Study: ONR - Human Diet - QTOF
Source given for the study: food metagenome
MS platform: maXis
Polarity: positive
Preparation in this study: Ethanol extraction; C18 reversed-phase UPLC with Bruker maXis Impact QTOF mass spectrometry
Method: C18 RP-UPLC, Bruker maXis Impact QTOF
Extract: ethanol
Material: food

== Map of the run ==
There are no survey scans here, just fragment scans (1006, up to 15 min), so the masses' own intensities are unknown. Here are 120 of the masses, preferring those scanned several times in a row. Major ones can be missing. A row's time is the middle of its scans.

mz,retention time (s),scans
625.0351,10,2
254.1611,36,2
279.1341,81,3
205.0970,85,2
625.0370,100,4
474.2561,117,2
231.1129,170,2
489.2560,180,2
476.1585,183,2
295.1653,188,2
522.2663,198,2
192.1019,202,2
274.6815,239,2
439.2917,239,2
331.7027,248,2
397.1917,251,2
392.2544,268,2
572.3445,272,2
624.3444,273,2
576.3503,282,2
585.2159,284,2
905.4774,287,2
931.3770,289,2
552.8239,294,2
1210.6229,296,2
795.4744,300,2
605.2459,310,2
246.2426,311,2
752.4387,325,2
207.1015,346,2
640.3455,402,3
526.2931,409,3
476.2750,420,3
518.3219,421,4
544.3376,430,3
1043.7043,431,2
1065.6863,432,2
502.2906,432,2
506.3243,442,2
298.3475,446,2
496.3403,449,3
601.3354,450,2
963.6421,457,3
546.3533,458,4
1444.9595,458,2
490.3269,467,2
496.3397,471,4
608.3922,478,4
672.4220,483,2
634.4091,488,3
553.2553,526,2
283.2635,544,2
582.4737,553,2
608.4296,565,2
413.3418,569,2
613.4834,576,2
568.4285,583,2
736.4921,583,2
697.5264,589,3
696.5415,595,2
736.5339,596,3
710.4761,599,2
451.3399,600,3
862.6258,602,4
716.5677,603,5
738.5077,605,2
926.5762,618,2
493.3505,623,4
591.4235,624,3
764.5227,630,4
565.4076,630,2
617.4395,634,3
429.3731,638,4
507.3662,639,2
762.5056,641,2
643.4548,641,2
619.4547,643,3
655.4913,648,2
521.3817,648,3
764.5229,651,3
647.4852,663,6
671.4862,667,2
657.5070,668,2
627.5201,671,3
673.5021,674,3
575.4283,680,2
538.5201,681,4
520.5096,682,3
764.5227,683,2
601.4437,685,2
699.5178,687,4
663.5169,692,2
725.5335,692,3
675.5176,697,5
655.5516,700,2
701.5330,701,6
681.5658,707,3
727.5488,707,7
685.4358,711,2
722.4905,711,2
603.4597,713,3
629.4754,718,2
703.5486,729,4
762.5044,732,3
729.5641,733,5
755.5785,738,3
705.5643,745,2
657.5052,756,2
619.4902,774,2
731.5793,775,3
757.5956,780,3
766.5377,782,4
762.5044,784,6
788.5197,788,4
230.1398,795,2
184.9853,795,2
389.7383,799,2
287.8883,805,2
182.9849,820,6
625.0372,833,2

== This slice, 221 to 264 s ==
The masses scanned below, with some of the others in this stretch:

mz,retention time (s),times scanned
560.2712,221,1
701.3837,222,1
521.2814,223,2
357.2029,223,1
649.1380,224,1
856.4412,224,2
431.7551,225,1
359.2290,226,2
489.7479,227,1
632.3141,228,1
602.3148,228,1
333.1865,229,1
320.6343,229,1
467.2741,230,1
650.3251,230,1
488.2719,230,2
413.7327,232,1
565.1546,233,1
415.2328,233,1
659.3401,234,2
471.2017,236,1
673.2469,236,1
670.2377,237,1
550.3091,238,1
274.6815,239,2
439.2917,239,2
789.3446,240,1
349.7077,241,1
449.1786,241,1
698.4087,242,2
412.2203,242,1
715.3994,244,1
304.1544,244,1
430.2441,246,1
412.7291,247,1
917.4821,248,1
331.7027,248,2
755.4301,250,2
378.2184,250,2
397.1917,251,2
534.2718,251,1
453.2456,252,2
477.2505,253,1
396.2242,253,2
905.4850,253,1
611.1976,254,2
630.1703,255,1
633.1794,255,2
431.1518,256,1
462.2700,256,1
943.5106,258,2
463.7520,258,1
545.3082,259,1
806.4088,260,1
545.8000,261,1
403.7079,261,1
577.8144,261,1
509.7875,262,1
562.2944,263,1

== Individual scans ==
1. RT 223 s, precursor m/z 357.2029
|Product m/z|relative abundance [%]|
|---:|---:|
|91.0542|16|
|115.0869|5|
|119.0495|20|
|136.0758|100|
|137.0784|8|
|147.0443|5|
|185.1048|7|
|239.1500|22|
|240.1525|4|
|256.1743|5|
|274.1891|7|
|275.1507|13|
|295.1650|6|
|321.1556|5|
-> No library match. Ranked ion formulas (unconfirmed): C18H33N2OS2+ 0.14. Small ions: 136.0758 C8H10NO+, 91.0542 C7H7+.

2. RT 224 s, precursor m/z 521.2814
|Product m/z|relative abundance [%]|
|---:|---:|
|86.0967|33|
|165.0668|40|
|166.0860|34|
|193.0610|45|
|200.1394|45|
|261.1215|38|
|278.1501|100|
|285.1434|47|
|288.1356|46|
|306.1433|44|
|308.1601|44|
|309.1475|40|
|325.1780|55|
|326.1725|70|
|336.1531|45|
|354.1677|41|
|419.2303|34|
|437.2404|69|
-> Best ion formula, uncertain: C22H41N4O10+. This ion alone may not settle the call. Estimated probability 0.79.
Peak formulas, by exact mass: 437.2404 C21H33N4O6+; 419.2303 C21H31N4O5+; 354.1677 C18H26O7+•; 326.1725 C17H26O6+•; 325.1780 C19H23N3O2+•; 278.1501 C14H20N3O3+; 200.1394 C9H18N3O2+; 193.0610 C9H9N2O3+; 166.0860 C9H12NO2+; 165.0668 C8H9N2O2+; 86.0967 C5H12N+

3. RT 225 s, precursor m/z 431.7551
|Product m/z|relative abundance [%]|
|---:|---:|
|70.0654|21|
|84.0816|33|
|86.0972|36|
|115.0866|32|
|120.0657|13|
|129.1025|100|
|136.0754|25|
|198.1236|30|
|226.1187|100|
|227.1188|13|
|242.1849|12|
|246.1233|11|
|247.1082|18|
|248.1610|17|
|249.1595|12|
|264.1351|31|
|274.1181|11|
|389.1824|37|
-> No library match. No confident formula. Small ions: 136.0754 C8H10NO+, 129.1025 C6H13N2O+, 120.0657 C4H10NO3+, 115.0866 C5H11N2O+, 70.0654 C4H8N+.

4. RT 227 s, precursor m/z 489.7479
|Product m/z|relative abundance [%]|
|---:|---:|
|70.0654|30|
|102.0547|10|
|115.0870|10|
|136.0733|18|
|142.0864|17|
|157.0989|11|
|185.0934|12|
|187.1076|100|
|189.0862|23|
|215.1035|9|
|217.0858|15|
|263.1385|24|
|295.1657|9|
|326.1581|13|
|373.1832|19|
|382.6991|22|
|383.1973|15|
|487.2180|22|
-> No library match. No confident formula. Small ions: 142.0864 C7H12NO2+, 115.0870 C5H11N2O+, 102.0547 C4H8NO2+, 70.0654 C4H8N+.

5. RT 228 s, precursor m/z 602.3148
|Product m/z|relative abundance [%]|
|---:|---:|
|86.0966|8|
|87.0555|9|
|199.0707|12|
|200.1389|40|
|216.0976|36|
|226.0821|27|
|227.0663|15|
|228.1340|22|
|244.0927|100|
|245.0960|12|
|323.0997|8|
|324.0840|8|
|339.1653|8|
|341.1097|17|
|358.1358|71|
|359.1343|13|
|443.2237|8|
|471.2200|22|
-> Tentatively CC(C)CC(NC(=O)C(CC(C)C)NC(=O)C(CC(N)=O)NC(=O)C(CCC(=O)O)NC(=O)C(N)CC(N)=O)C(=O)O or a related isomer (C25H43N7O10, [M+H]+). Estimated probability 0.52.
Ranked candidates for C25H43N7O10 [M+H]+: CC(C)CC(NC(=O)C(CC(C)C)NC(=O)C(CC(N)=O)NC(=O)C(CCC(=O)O)NC(=O)C(N)CC(N)=O)C(=O)O, p=18%; CCC(C)C(NC(=O)C(CC(N)=O)NC(=O)C(CCC(=O)O)NC(=O)C(N)CC(N)=O)C(=O)NC(CC(C)C)C(=O)O (in silico), p=3%; other, p=79%
Peak formulas, by exact mass: 471.2200 C19H31N6O8+; 443.2237 C18H31N6O7+; 359.1343 C16H23O9+; 358.1358 C13H20N5O7+; 341.1097 C13H17N4O7+; 324.0840 C14H10N7O3+; 244.0927 C9H14N3O5+; 228.1340 C10H18N3O3+; 227.0663 C9H11N2O5+; 226.0821 C9H12N3O4+; 216.0976 C8H14N3O4+; 200.1389 C9H18N3O2+; 199.0707 C8H11N2O4+; 87.0555 C3H7N2O+; 86.0966 C5H12N+

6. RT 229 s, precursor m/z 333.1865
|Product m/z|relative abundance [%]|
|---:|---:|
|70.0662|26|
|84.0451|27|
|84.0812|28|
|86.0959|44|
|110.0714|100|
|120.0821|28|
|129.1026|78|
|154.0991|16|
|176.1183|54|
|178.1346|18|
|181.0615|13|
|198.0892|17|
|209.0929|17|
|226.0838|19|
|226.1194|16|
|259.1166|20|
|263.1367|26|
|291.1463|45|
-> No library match. No confident formula. Small ions: 129.1026 C6H13N2O+, 110.0714 C5H8N3+, 86.0959 C5H12N+, 84.0812 C5H10N+.

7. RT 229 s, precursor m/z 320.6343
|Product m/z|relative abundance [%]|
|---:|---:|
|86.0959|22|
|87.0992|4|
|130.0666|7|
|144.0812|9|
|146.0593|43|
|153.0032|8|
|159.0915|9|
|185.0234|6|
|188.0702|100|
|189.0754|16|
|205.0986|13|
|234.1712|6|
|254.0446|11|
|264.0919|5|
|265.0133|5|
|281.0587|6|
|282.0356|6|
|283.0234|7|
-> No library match. No confident formula. Small ions: 86.0959 C5H12N+.

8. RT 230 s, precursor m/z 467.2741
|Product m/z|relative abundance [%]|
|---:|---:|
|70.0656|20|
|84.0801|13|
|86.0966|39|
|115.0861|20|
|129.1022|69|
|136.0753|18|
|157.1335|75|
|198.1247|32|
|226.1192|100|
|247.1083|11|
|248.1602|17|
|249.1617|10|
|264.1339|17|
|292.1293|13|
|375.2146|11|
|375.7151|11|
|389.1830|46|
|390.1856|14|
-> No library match. No confident formula. Small ions: 157.1335 C8H17N2O+, 136.0753 C8H10NO+, 129.1022 C6H13N2O+, 115.0861 C5H11N2O+, 86.0966 C5H12N+, 70.0656 C4H8N+.

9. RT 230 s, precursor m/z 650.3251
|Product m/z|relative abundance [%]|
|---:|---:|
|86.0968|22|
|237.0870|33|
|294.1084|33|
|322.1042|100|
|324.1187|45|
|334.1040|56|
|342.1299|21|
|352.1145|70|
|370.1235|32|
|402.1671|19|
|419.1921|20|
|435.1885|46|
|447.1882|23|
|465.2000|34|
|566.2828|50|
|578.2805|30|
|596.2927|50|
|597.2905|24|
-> Best ion formula, uncertain: C27H48N5O13+. This ion alone may not settle the call. Estimated probability 0.90.
Peak formulas, by exact mass: 596.2927 C27H42N5O10+ (3 H2O lost); 419.1921 C19H31O10+; 370.1235 C15H20N3O8+; 352.1145 C15H18N3O7+; 342.1299 C14H20N3O7+; 334.1040 C15H16N3O6+; 324.1187 C14H18N3O6+; 322.1042 C14H16N3O6+; 294.1084 C13H16N3O5+; 237.0870 C11H13N2O4+; 86.0968 C5H12N+

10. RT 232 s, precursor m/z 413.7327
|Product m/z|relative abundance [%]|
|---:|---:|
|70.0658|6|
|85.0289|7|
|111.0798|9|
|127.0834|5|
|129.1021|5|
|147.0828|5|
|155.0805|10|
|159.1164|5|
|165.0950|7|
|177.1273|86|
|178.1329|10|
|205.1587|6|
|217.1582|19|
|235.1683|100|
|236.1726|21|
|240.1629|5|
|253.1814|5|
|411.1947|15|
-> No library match. No confident formula. Small ions: 159.1164 C12H15+, 129.1021 C6H13N2O+, 85.0289 C4H5O2+.

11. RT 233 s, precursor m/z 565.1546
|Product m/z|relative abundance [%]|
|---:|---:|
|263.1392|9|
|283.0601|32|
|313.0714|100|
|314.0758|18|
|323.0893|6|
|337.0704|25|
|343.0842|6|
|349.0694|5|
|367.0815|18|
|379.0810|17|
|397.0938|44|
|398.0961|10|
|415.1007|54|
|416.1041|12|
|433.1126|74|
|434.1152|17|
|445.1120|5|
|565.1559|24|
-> Likely formula C26H28O14 ([M+H]+, ion C26H29O14+). Estimated probability 0.98. Class: Flavonoids.
Ranked candidates for C26H28O14 [M+H]+: Isovitexin 2''-O-arabinoside, O=c1cc(-c2ccc(O)cc2)oc2cc(O)c(C3OC(CO)C(O)C(O)C3OC3OCC(O)C(O)C3O)c(O)c12, p=10%; O=c1cc(-c2ccc(O)cc2)oc2c(C3OC(CO)C(O)C(O)C3OC3OCC(O)C(O)C3O)c(O)cc(O)c12, p=6%; O=c1cc(-c2ccc(O)cc2)oc2c(C3OC(CO)C(O)C(O)C3OC3OC(CO)C(O)C3O)c(O)cc(O)c12, p=4%; other, p=80%
Peak formulas, by exact mass: 565.1559 C26H29O14+ (precursor); 445.1120 C22H21O10+; 433.1126 C21H21O10+; 367.0815 C20H15O7+; 337.0704 C19H13O6+; 313.0714 C17H13O6+; 283.0601 C16H11O5+

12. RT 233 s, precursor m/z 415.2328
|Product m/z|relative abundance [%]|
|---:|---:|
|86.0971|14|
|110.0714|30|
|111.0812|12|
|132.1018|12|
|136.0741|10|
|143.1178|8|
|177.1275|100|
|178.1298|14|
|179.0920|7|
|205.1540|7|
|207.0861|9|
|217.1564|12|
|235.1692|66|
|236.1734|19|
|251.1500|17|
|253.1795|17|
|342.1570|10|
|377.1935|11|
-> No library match. No confident formula. Precursor loses C6H10O5 to 253.1795, C6H12O6 to 235.1692. Small ions: 143.1178 C7H15N2O+, 132.1018 C6H14NO2+, 110.0714 C5H8N3+.

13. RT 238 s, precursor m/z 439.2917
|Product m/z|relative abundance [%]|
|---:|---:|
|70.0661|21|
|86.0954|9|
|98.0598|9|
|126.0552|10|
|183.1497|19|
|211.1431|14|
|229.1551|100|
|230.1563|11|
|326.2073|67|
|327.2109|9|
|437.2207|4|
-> Likely formula C22H38N4O5 ([M+H]+, ion C22H39N4O5+). Estimated probability 0.93. Class: Polypeptides. This scan alone may not settle the call.
Ranked candidates for C22H38N4O5 [M+H]+: CC(C)CC(N)C(=O)N1CCCC1C(=O)N1CCCC1C(=O)NC(CC(C)C)C(=O)O, p=11%; CCC(C)C(N)C(=O)N1CCCC1C(=O)N1CCCC1C(=O)NC(CC(C)C)C(=O)O (in silico), p=6%; CCC(C)C(N)C(=O)N1CCCC1C(=O)N1CCCC1C(=O)NC(C(=O)O)C(C)CC (in silico), p=5%; CCC(C)C(NC(=O)C1CCCN1C(=O)C1CCCN1C(=O)C(N)CC(C)C)C(=O)O (in silico), p=3%; other, p=75%
Peak formulas, by exact mass: 326.2073 C16H28N3O4+; 229.1551 C11H21N2O3+; 183.1497 C10H19N2O+; 126.0552 C6H8NO2+; 98.0598 C5H8NO+; 86.0954 C5H12N+; 70.0661 C4H8N+

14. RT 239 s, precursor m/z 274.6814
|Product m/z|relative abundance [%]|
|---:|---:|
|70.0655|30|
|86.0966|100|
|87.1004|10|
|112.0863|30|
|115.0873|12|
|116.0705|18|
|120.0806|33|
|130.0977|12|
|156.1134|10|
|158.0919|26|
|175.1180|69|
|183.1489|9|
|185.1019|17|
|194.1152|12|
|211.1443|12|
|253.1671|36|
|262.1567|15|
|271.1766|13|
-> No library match. No confident formula. Small ions: 70.0655 C4H8N+.

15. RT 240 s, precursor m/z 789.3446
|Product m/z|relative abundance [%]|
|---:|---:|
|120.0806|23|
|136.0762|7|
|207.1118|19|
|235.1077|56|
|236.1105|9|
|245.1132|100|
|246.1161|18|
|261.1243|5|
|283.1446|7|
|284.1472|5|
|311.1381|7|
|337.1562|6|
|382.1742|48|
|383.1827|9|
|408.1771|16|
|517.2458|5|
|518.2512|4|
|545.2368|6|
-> Likely CC(N)C(=O)NC(Cc1ccc(O)cc1)C(=O)NC(Cc1ccccc1)C(=O)NC(Cc1ccc(O)cc1)C(=O)N1CCCC1C(=O)NC(CCC(=O)O)C(=O)O or a close isomer (C40H48N6O11, [M+H]+). Estimated probability 0.76.
Peak formulas, by exact mass: 408.1771 C19H26N3O7+; 383.1827 C19H23N6O3+; 283.1446 C17H19N2O2+; 261.1243 C14H17N2O3+; 245.1132 C10H17N2O5+; 235.1077 C12H15N2O3+; 207.1118 C9H13N5O+•; 136.0762 C8H10NO+; 120.0806 C8H10N+

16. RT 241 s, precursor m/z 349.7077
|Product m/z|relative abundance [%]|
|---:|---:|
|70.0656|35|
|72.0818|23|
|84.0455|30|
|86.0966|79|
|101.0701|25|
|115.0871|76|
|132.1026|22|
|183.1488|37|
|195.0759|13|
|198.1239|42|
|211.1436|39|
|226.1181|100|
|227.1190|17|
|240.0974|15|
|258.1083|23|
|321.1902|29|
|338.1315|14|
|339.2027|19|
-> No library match. No confident formula. Small ions: 115.0871 C5H11N2O+, 86.0966 C5H12N+, 70.0656 C4H8N+.

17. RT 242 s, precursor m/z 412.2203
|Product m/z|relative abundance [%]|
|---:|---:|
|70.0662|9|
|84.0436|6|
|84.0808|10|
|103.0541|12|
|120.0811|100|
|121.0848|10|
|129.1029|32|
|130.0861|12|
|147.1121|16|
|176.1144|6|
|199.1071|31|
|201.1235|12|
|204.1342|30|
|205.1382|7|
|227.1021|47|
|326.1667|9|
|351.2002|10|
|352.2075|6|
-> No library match. No confident formula. Small ions: 130.0861 C6H12NO2+, 120.0811 C8H10N+, 103.0541 C8H7+, 84.0808 C5H10N+.

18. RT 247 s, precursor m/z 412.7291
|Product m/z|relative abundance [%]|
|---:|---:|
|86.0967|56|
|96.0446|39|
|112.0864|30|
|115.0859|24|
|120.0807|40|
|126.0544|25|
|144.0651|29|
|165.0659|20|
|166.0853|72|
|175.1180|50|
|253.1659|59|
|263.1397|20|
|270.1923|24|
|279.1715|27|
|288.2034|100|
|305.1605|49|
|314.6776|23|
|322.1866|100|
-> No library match. No confident formula. Small ions: 144.0651 C6H10NO3+, 120.0807 C8H10N+, 112.0864 C5H10N3+, 96.0446 C5H6NO+, 86.0967 C5H12N+.

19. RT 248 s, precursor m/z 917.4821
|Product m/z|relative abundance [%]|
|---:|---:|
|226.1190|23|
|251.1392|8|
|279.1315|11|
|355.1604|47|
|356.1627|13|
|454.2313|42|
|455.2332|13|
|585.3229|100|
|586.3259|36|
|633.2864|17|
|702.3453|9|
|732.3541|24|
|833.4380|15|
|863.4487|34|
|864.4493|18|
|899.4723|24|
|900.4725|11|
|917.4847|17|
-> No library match. No confident formula. Precursor loses H2O to 899.4723, 3 H2O to 863.4487.

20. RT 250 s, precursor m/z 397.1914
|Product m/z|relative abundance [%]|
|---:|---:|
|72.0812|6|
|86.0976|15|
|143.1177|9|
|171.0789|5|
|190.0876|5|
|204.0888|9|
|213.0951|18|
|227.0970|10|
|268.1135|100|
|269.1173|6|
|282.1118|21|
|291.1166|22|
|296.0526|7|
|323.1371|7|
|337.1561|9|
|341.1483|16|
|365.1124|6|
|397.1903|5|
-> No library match. No confident formula. Small ions: 143.1177 C7H15N2O+, 72.0812 C4H10N+.

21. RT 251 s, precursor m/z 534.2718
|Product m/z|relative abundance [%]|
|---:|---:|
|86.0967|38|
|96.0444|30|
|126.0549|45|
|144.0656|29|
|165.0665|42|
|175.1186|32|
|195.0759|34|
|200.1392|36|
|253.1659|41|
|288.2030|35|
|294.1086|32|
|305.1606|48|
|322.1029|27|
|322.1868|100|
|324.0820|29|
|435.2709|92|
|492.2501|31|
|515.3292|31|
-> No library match. No confident formula. Small ions: 144.0656 C6H10NO3+, 126.0549 C6H8NO2+, 96.0444 C5H6NO+, 86.0967 C5H12N+.

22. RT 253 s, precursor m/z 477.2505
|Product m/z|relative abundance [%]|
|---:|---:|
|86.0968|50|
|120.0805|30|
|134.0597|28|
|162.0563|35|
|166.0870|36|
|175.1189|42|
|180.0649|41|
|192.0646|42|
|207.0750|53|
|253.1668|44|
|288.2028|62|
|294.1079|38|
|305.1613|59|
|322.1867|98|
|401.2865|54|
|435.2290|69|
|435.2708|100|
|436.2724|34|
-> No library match. No confident formula. Small ions: 134.0597 C8H8NO+, 120.0805 C8H10N+, 86.0968 C5H12N+.

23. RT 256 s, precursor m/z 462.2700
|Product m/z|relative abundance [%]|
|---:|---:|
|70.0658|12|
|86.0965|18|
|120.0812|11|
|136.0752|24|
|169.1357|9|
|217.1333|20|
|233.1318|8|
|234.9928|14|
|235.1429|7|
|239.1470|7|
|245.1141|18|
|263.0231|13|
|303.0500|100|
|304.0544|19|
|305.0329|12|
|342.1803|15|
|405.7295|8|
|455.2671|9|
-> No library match. No confident formula. Small ions: 120.0812 C8H10N+, 86.0965 C5H12N+.

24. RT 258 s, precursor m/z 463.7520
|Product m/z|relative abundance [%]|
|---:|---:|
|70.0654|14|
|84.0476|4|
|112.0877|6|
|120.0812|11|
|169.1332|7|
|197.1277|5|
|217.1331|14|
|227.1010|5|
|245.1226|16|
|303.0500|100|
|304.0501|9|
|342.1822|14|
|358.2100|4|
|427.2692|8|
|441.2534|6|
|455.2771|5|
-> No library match. No confident formula. Small ions: 169.1332 C9H17N2O+, 120.0812 C8H10N+, 70.0654 C4H8N+.

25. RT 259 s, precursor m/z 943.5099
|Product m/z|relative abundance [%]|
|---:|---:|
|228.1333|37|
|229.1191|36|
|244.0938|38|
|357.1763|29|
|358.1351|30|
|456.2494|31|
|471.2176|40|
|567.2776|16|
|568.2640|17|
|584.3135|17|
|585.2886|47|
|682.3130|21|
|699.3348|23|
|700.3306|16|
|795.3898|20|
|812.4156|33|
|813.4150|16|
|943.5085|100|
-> Best ion formula, uncertain: C41H71N10O15+. Estimated probability 0.67.
Peak formulas, by exact mass: 943.5085 C41H71N10O15+ (precursor); 699.3348 C33H51N2O14+; 682.3130 C27H48N5O15+; 244.0938 C10H10N7O+

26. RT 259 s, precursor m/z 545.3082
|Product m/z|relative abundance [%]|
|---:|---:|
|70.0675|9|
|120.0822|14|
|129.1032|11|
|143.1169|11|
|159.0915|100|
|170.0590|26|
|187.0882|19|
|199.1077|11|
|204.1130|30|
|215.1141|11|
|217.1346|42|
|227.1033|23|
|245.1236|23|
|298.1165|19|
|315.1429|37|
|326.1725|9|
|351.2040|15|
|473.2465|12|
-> Likely formula C27H40N6O6 ([M+H]+, ion C27H41N6O6+). Estimated probability 0.80.
Ranked candidates for C27H40N6O6 [M+H]+: CC(C)CC(NC(=O)C(NC(=O)C(CCC(N)=O)NC(=O)C(N)Cc1c[nH]c2ccccc12)C(C)C)C(=O)O (in silico), p=12%; CCC(C)C(NC(=O)C(NC(=O)C(CCC(N)=O)NC(=O)C(N)Cc1c[nH]c2ccccc12)C(C)C)C(=O)O (in silico), p=7%; other, p=81%
Peak formulas, by exact mass: 351.2040 C19H29NO5+•; 315.1429 C13H21N3O6+•; 245.1236 C9H17N4O4+; 215.1141 C8H15N4O3+; 204.1130 C11H14N3O+; 199.1077 C9H15N2O3+; 170.0590 C9H6N4+•; 159.0915 C10H11N2+; 129.1032 C6H13N2O+

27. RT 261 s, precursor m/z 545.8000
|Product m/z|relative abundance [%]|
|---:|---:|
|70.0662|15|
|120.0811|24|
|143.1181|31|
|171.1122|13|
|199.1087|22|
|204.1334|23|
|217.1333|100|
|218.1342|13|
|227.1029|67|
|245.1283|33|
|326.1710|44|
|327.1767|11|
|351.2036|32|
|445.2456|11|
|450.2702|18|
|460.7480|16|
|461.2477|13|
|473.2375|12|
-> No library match. No confident formula. Small ions: 143.1181 C7H15N2O+, 120.0811 C8H10N+.

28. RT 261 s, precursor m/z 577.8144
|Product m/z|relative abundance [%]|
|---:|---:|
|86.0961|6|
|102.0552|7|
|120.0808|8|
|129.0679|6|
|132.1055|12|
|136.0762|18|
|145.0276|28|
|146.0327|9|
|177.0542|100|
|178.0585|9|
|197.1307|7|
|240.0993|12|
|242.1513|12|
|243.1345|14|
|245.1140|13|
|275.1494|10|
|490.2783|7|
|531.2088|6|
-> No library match. No confident formula. Small ions: 136.0762 C8H10NO+, 120.0808 C8H10N+, 102.0552 C4H8NO2+, 86.0961 C5H12N+.

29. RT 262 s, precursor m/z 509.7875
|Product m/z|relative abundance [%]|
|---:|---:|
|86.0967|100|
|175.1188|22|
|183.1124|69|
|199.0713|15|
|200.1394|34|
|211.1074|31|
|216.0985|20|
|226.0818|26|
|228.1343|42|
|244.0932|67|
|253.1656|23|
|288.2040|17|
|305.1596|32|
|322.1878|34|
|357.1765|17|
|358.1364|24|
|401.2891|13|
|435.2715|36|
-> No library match. No confident formula. Small ions: 86.0967 C5H12N+.

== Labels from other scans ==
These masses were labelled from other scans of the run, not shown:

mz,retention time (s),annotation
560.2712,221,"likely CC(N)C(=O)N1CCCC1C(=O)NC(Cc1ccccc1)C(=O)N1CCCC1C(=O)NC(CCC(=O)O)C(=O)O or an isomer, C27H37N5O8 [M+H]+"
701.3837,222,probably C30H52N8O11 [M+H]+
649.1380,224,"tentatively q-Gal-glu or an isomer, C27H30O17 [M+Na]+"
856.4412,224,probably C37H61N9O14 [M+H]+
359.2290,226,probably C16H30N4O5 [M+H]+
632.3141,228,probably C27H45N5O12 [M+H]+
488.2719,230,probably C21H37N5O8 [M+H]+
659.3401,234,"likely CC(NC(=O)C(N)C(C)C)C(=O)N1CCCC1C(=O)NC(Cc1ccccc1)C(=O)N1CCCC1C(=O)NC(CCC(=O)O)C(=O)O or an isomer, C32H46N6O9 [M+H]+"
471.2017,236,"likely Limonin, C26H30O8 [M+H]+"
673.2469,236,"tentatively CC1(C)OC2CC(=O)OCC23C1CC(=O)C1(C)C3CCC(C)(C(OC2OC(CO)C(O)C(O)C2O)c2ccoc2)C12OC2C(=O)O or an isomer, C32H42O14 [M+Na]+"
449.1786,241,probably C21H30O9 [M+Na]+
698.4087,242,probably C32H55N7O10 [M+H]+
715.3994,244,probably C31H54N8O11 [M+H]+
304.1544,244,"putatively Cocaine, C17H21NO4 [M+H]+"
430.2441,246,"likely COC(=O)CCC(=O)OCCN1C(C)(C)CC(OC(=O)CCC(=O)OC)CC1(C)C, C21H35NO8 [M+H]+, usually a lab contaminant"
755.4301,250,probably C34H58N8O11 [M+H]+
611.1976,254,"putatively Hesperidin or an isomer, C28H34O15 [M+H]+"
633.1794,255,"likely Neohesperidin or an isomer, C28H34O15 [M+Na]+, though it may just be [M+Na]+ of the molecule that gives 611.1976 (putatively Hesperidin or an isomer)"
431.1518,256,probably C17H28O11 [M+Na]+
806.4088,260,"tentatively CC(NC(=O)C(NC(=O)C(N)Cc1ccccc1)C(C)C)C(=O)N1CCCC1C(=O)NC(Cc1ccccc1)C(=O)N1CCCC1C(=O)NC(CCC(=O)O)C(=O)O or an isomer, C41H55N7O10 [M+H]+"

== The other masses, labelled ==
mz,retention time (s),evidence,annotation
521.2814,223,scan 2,tentatively C22H41N4O10+
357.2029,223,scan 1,unknown
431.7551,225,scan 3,unknown
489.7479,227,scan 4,unknown
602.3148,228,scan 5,"tentatively CC(C)CC(NC(=O)C(CC(C)C)NC(=O)C(CC(N)=O)NC(=O)C(CCC(=O)O)NC(=O)C(N)CC(N)=O)C(=O)O or an isomer, C25H43N7O10 [M+H]+"
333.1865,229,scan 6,unknown
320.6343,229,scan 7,unknown
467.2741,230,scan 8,unknown
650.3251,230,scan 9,tentatively C27H48N5O13+
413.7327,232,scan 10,unknown
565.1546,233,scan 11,probably C26H28O14 [M+H]+
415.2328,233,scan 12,unknown
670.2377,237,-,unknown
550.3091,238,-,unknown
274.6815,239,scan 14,unknown
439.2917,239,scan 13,probably C22H38N4O5 [M+H]+
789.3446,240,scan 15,"likely CC(N)C(=O)NC(Cc1ccc(O)cc1)C(=O)NC(Cc1ccccc1)C(=O)NC(Cc1ccc(O)cc1)C(=O)N1CCCC1C(=O)NC(CCC(=O)O)C(=O)O or an isomer, C40H48N6O11 [M+H]+"
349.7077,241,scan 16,unknown
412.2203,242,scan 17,unknown
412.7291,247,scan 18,unknown
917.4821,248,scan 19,unknown
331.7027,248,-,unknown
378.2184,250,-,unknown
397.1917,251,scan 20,unknown
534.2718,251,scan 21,unknown
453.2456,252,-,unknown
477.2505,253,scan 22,unknown
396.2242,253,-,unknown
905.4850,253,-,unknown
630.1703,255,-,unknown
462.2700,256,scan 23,unknown
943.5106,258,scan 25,tentatively C41H71N10O15+
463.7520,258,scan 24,unknown
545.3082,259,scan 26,probably C27H40N6O6 [M+H]+
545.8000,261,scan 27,unknown
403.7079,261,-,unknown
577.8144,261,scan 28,unknown
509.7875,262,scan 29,unknown
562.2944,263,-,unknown